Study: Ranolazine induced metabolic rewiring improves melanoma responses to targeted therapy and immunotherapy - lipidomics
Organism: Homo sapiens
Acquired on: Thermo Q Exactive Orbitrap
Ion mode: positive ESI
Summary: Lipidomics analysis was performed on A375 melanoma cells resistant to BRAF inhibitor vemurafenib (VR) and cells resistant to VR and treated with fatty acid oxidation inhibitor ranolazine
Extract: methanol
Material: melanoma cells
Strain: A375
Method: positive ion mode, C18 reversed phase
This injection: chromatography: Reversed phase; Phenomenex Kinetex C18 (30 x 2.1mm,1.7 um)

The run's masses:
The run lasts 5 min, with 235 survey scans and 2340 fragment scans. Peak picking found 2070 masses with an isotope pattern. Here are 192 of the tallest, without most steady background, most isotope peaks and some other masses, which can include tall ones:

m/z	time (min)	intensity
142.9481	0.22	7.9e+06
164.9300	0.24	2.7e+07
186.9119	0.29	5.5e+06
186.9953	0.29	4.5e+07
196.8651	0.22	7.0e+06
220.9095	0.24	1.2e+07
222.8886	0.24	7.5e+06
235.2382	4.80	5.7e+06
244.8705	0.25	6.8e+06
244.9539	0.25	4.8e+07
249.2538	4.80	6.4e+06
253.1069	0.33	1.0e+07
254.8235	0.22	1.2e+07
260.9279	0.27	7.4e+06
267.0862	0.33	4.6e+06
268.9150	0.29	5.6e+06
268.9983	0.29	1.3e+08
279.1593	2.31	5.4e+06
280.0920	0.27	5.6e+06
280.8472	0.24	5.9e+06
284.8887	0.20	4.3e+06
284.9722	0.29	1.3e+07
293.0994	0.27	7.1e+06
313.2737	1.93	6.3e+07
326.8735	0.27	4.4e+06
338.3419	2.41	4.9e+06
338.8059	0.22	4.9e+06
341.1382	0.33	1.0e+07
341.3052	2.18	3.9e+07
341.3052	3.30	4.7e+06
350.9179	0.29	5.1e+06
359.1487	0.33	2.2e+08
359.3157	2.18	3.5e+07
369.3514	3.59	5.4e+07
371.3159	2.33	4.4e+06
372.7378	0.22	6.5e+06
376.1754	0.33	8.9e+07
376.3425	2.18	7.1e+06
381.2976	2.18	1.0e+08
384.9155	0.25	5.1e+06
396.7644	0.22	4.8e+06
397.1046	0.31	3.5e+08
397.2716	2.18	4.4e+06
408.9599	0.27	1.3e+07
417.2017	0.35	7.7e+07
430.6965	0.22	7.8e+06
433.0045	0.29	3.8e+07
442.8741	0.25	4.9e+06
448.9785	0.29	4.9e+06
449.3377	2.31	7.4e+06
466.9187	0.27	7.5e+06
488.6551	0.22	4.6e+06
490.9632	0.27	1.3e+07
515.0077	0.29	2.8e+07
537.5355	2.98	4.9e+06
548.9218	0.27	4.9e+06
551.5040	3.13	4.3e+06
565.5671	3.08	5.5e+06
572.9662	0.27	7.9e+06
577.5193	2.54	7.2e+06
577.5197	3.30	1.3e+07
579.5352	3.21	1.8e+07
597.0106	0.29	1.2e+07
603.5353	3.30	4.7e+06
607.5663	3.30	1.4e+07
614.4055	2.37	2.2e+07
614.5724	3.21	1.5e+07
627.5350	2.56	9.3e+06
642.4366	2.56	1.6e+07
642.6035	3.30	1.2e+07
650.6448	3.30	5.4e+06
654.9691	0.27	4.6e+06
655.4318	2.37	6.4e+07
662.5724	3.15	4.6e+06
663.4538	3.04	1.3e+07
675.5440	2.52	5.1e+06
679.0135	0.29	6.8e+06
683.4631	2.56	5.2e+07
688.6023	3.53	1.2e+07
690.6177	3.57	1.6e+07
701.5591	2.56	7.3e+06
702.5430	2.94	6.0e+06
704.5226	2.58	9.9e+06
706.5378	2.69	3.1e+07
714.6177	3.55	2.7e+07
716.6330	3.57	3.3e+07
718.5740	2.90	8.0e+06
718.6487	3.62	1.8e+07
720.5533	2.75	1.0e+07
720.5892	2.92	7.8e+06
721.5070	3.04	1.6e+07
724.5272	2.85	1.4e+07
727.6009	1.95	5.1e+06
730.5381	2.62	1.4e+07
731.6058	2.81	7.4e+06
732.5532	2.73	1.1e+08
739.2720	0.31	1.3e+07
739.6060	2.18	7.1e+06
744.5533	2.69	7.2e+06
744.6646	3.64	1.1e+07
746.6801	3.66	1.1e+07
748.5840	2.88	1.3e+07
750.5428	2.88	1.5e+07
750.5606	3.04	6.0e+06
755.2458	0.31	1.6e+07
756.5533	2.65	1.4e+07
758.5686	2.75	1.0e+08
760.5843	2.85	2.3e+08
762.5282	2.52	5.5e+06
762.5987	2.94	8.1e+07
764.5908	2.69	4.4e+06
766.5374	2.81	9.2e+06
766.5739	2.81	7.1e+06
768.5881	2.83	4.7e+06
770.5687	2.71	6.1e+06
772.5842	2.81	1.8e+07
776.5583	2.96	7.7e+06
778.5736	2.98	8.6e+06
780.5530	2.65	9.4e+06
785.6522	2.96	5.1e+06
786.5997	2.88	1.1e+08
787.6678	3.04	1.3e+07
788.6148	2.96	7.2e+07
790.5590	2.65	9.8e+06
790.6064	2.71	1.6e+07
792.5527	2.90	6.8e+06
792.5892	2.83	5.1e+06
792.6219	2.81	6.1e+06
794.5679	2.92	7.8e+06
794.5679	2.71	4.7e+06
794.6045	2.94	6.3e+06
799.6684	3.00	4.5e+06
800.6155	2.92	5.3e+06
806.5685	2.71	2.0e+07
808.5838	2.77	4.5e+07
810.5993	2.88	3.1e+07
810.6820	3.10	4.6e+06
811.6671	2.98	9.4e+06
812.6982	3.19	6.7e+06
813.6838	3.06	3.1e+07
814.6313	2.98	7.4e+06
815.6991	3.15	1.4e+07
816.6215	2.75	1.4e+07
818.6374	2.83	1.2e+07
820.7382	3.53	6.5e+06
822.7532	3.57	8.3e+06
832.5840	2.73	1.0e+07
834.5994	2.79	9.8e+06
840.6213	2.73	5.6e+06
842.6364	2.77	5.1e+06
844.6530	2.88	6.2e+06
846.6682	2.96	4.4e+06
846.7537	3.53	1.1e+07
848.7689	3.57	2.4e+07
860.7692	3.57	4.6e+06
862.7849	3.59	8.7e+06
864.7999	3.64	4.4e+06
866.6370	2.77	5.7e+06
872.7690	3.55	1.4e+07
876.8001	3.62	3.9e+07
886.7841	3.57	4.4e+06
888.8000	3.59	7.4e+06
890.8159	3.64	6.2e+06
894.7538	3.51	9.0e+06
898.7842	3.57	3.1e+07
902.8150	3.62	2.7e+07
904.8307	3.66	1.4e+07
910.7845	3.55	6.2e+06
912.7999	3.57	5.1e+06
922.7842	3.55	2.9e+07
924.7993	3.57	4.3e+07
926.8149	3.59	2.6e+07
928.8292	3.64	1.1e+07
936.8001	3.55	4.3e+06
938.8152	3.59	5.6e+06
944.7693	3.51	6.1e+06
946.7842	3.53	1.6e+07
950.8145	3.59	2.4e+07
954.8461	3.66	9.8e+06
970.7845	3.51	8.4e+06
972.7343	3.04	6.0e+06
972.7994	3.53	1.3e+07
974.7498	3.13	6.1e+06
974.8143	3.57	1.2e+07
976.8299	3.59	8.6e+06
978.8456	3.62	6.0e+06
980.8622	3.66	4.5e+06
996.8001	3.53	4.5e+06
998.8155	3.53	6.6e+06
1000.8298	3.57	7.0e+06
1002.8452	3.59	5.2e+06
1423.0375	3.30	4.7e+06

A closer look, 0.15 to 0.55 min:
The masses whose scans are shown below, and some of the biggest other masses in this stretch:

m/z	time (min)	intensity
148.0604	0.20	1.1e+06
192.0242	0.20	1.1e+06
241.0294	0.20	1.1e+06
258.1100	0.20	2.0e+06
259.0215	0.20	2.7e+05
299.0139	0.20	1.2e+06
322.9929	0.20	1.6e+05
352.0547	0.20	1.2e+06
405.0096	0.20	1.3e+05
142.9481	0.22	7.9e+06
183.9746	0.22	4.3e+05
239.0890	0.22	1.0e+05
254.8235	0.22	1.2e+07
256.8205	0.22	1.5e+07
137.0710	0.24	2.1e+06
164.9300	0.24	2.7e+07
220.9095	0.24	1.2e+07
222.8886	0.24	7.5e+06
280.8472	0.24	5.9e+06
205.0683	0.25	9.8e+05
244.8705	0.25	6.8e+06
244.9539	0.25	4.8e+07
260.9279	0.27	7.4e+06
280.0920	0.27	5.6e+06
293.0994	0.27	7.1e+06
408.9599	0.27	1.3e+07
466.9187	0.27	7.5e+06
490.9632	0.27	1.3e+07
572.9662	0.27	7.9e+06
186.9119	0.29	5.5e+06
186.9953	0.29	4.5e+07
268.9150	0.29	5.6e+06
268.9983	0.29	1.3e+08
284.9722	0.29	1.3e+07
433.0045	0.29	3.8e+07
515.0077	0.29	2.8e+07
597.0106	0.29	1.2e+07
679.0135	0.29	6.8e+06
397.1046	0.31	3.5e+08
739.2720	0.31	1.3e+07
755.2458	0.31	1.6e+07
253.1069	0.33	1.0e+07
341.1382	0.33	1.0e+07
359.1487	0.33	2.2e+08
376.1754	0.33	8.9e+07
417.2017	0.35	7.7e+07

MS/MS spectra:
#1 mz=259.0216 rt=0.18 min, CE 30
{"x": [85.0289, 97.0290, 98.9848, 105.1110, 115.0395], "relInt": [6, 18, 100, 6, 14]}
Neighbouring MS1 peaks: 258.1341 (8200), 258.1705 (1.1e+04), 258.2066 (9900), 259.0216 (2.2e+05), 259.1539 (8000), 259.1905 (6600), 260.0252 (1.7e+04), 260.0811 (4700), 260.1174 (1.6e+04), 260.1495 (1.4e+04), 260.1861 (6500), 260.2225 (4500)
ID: The ion is C6H12O9P+. Likely class: Organooxygen compounds.
Fragment ions: 85.0289 C4H5O2+ | 97.0290 C5H5O2+ | 98.9848 H4O4P+ | 115.0395 C5H7O3+

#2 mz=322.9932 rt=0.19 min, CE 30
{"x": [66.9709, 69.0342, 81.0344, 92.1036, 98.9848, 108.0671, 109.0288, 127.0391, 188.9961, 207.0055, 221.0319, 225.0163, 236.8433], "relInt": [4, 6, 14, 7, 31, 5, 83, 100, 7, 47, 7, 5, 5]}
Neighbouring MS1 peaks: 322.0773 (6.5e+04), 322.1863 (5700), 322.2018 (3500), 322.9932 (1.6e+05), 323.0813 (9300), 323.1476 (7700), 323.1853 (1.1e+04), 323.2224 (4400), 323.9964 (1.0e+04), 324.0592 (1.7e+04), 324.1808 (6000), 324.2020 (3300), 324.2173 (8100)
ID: The ion is C6H13O11P2+.
Fragment ions: 69.0342 C4H5O+ | 81.0344 C5H5O+ | 98.9848 H4O4P+ | 109.0288 C6H5O2+ | 127.0391 C6H7O3+ | 225.0163 C6H10O7P+ (H3PO4 lost)

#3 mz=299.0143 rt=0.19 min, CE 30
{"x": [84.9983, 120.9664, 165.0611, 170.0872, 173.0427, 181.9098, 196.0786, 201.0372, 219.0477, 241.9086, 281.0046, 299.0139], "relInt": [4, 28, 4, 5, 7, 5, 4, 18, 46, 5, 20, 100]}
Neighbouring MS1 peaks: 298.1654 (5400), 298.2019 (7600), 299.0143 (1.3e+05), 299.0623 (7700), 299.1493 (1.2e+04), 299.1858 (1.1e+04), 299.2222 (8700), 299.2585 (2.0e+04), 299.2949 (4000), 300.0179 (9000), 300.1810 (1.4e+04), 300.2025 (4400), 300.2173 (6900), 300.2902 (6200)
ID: C6H13NaO10P+; most likely C6H13O10P as [M+Na]+. No structure assigned.
Chance of each structure for C6H13O10P [M+Na]+: 6-phosphogluconic acid, O=C(O)C(O)C(O)C(O)C(O)COP(=O)(O)O 0.44 | 3,4,5,6-tetrahydroxy-2-phosphonooxyhexanoic acid, O=C(O)C(OP(=O)(O)O)C(O)C(O)C(O)CO 0.06 | 2,3,4,6-tetrahydroxy-5-phosphonooxyhexanoic acid, O=C(O)C(O)C(O)C(O)C(CO)OP(=O)(O)O 0.05 | dihydroxyphosphanyl 2,3,4,5,6-pentahydroxyhexaneperoxoate, O=C(OOP(O)O)C(O)C(O)C(O)C(O)CO 0.03 | not listed 0.42
Fragment ions: 173.0427 C5H10NaO5+ | 201.0372 C6H10NaO6+ (H3PO4 lost) | 219.0477 C6H12NaO7+ (HPO3 lost) | 281.0046 C6H11NaO9P+ (H2O lost) | 299.0139 C6H13NaO10P+ precursor

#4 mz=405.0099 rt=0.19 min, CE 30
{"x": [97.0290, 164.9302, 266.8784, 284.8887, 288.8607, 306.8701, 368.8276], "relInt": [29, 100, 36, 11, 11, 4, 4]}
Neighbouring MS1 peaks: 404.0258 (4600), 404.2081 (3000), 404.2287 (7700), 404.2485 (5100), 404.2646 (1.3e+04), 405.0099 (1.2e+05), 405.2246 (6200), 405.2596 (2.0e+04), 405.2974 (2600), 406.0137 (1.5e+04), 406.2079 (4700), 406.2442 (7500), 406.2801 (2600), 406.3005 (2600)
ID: Best ion formula, uncertain: C9H15N2O12P2+. Some main peaks are unassigned, so the spectrum may be mixed.

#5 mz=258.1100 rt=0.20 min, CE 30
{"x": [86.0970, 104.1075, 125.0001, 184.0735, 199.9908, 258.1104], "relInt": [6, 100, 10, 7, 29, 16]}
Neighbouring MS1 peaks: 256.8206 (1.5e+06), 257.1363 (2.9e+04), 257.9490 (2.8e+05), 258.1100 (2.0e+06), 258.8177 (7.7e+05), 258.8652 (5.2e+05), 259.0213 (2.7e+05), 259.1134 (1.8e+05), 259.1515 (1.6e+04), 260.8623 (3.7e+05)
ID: C8H21NO6P, seen as [M]+. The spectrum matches Glycero-3-phosphocholine, C[N+](C)(C)CCOP(=O)(O)OCC(O)CO (MSI level 2).
Fragment ions: 86.0970 C5H12N+ | 104.1075 C5H14NO+ | 125.0001 C2H6O4P+ | 184.0735 C5H15NO4P+ (C3H6O2 lost) | 258.1104 C8H21NO6P+ precursor

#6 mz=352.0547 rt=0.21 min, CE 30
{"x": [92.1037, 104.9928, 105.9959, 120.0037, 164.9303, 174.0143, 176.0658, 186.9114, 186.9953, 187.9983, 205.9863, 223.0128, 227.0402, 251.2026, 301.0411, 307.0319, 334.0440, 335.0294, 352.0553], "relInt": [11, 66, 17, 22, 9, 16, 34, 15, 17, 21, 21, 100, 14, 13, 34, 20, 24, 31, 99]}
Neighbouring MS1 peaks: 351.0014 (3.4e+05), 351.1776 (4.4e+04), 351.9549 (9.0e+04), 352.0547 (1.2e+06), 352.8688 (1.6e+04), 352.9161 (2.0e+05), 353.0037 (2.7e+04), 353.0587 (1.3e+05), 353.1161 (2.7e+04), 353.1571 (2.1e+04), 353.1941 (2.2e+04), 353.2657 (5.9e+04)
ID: Precursor loses NH3 to 335.0294, C5H7NO3 to 223.0128.

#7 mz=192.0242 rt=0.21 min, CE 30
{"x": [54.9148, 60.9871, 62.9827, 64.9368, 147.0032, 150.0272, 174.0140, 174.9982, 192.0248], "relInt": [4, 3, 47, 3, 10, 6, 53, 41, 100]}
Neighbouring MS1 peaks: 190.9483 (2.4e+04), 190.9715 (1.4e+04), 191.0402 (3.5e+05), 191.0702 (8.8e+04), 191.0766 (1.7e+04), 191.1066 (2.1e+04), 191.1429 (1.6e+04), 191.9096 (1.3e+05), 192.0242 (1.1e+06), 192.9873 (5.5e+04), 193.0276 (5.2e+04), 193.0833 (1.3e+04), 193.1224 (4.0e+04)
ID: Precursor loses NH3 to 174.9982, H2O to 174.0140, CH3NO to 147.0032, C5H7NO3 to 62.9827.

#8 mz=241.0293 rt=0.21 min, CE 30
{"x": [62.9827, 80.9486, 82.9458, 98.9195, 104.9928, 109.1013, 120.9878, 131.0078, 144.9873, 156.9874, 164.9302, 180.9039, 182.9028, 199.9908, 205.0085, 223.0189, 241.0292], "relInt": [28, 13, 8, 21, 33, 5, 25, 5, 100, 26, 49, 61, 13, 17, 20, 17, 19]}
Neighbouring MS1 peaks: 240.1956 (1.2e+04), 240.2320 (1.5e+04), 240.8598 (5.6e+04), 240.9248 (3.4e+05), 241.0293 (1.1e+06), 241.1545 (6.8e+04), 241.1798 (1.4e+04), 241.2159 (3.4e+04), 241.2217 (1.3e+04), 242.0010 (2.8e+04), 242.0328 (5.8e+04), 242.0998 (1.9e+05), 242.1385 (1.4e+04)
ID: Likely inorganic or metal-containing ion.

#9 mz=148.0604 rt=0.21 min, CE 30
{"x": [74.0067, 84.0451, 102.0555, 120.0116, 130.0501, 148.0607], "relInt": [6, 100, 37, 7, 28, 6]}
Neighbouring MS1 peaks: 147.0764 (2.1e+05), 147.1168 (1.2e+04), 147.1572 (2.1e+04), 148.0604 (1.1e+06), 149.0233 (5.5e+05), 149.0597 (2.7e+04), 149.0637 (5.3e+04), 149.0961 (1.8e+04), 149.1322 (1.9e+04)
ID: C5H9NO4, seen as [M+H]+. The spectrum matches glutamic acid, O=C(O)C(N)CCC(=O)O (MSI level 2).
Fragment ions: 84.0451 C4H6NO+ (CH2O2 + H2O lost) | 102.0555 C4H8NO2+ (CH2O2 lost) | 130.0501 C5H8NO3+ (H2O lost) | 148.0607 C5H10NO4+ precursor

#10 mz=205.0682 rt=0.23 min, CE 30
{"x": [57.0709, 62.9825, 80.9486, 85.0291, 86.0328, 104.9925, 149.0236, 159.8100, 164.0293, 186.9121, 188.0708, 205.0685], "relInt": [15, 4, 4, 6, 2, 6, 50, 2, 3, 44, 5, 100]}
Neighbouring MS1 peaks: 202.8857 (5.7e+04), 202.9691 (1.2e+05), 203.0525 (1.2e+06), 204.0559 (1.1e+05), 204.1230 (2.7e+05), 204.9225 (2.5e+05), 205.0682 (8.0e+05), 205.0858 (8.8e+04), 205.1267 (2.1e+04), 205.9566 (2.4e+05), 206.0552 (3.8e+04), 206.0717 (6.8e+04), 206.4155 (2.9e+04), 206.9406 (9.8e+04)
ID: No confident match or formula.

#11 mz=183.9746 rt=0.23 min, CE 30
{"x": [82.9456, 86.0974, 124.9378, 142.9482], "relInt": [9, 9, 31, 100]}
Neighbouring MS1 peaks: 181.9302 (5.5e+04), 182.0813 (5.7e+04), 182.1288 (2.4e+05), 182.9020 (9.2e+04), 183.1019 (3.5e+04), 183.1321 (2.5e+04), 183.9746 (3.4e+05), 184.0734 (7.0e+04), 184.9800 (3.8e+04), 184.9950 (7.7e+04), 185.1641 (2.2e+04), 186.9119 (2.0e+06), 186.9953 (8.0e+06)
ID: Likely inorganic or metal-containing ion.

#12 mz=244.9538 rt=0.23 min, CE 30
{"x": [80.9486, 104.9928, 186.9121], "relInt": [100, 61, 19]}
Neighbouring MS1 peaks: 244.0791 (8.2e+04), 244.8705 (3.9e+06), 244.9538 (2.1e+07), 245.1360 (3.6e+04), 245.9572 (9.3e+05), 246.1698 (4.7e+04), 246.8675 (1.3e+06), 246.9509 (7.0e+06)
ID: Likely inorganic or metal-containing ion.

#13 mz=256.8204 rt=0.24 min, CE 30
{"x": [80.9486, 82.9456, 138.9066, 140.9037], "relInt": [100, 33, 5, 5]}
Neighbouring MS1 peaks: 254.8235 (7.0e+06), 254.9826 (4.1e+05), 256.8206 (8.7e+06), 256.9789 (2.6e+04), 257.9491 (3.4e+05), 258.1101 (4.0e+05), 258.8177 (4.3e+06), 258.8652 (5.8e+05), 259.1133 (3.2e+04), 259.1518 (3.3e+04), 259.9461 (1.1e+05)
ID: Likely inorganic or metal-containing ion.

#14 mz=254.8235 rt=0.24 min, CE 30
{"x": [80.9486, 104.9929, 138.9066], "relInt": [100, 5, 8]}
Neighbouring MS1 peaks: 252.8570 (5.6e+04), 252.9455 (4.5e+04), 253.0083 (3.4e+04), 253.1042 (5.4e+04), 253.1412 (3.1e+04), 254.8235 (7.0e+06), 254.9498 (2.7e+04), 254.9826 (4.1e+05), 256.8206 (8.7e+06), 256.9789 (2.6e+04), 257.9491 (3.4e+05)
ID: Likely inorganic or metal-containing ion.

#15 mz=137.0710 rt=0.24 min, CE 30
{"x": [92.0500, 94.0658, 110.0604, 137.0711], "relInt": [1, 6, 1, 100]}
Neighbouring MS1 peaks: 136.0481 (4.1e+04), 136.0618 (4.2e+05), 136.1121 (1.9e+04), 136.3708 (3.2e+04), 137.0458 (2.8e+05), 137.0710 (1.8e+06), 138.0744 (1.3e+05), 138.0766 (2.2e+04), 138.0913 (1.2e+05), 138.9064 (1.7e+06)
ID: The ion is C7H9N2O+. Likely class: Pyridines and derivatives.
Fragment ions: 92.0500 C6H6N+ (CH3NO lost) | 94.0658 C6H8N+ (HNCO lost) | 110.0604 C6H8NO+ (HCN lost) | 137.0711 C7H9N2O+ precursor

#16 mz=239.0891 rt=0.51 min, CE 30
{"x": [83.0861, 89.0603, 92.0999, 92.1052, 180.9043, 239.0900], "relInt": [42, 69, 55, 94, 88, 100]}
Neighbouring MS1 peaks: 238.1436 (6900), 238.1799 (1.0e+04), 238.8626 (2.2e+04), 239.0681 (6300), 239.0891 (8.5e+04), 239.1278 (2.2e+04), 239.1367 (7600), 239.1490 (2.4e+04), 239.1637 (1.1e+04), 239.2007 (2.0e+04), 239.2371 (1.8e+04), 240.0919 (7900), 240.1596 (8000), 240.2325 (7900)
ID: The ion is C10H16NaO5+. This ion alone may not settle the call. Some main peaks are unassigned, so the spectrum may be mixed. The spectrum may be mixed.

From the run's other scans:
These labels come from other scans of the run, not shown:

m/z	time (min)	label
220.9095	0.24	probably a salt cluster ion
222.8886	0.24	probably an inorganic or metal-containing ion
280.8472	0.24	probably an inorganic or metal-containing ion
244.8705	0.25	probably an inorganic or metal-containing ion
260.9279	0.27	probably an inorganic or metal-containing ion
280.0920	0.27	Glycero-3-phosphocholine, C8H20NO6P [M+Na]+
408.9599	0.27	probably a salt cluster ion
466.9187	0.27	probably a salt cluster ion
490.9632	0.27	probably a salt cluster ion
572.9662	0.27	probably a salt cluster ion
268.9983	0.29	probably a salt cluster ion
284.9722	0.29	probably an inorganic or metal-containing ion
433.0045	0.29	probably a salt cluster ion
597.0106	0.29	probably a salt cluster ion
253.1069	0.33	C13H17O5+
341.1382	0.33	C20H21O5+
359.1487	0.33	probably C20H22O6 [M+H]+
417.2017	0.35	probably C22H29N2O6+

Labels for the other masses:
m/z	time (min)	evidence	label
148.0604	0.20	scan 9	putatively glutamic acid, C5H9NO4 [M+H]+
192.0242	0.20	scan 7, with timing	probably [M+2Na-H]+ of the molecule that gives 148.0604 (putatively glutamic acid)
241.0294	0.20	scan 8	probably an inorganic or metal-containing ion
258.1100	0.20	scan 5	putatively Glycero-3-phosphocholine, C8H21NO6P [M]+
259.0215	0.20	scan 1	C6H12O9P+
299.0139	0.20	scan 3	probably C6H13O10P [M+Na]+
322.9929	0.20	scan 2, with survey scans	probably an isotope peak of 320.9957, and not the ion that its scan alone suggests
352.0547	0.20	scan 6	unknown
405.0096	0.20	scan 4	tentatively C9H15N2O12P2+ (the spectrum may be mixed)
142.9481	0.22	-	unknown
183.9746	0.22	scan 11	probably an inorganic or metal-containing ion
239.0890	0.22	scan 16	probably C10H16NaO5+ (the spectrum may be mixed)
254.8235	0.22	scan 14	probably an inorganic or metal-containing ion
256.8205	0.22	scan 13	probably an inorganic or metal-containing ion
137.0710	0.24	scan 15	C7H9N2O+
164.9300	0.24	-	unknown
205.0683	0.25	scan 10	unknown
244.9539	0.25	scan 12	probably an inorganic or metal-containing ion
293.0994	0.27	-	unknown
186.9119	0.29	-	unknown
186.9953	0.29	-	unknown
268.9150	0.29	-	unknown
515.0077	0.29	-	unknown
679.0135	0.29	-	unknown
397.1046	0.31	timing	probably [M+K]+ of the molecule that gives 359.1487 (C20H22O6)
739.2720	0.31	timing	probably [2M+Na]+ of the molecule that gives 359.1487 (C20H22O6)
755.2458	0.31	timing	probably [2M+K]+ of the molecule that gives 359.1487 (C20H22O6)
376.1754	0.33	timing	probably [M+NH4]+ of the molecule that gives 359.1487 (C20H22O6)

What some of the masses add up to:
- At 0.20 min, 2 masses probably come from one molecule, putatively glutamic acid (C5H9NO4): 148.0604 [M+H]+ and 192.0242 [M+2Na-H]+.
- At 0.33 min, 5 masses probably come from one molecule, C20H22O6: 359.1487 [M+H]+, 376.1754 [M+NH4]+, 397.1046 [M+K]+, 739.2720 [2M+Na]+ and 755.2458 [2M+K]+.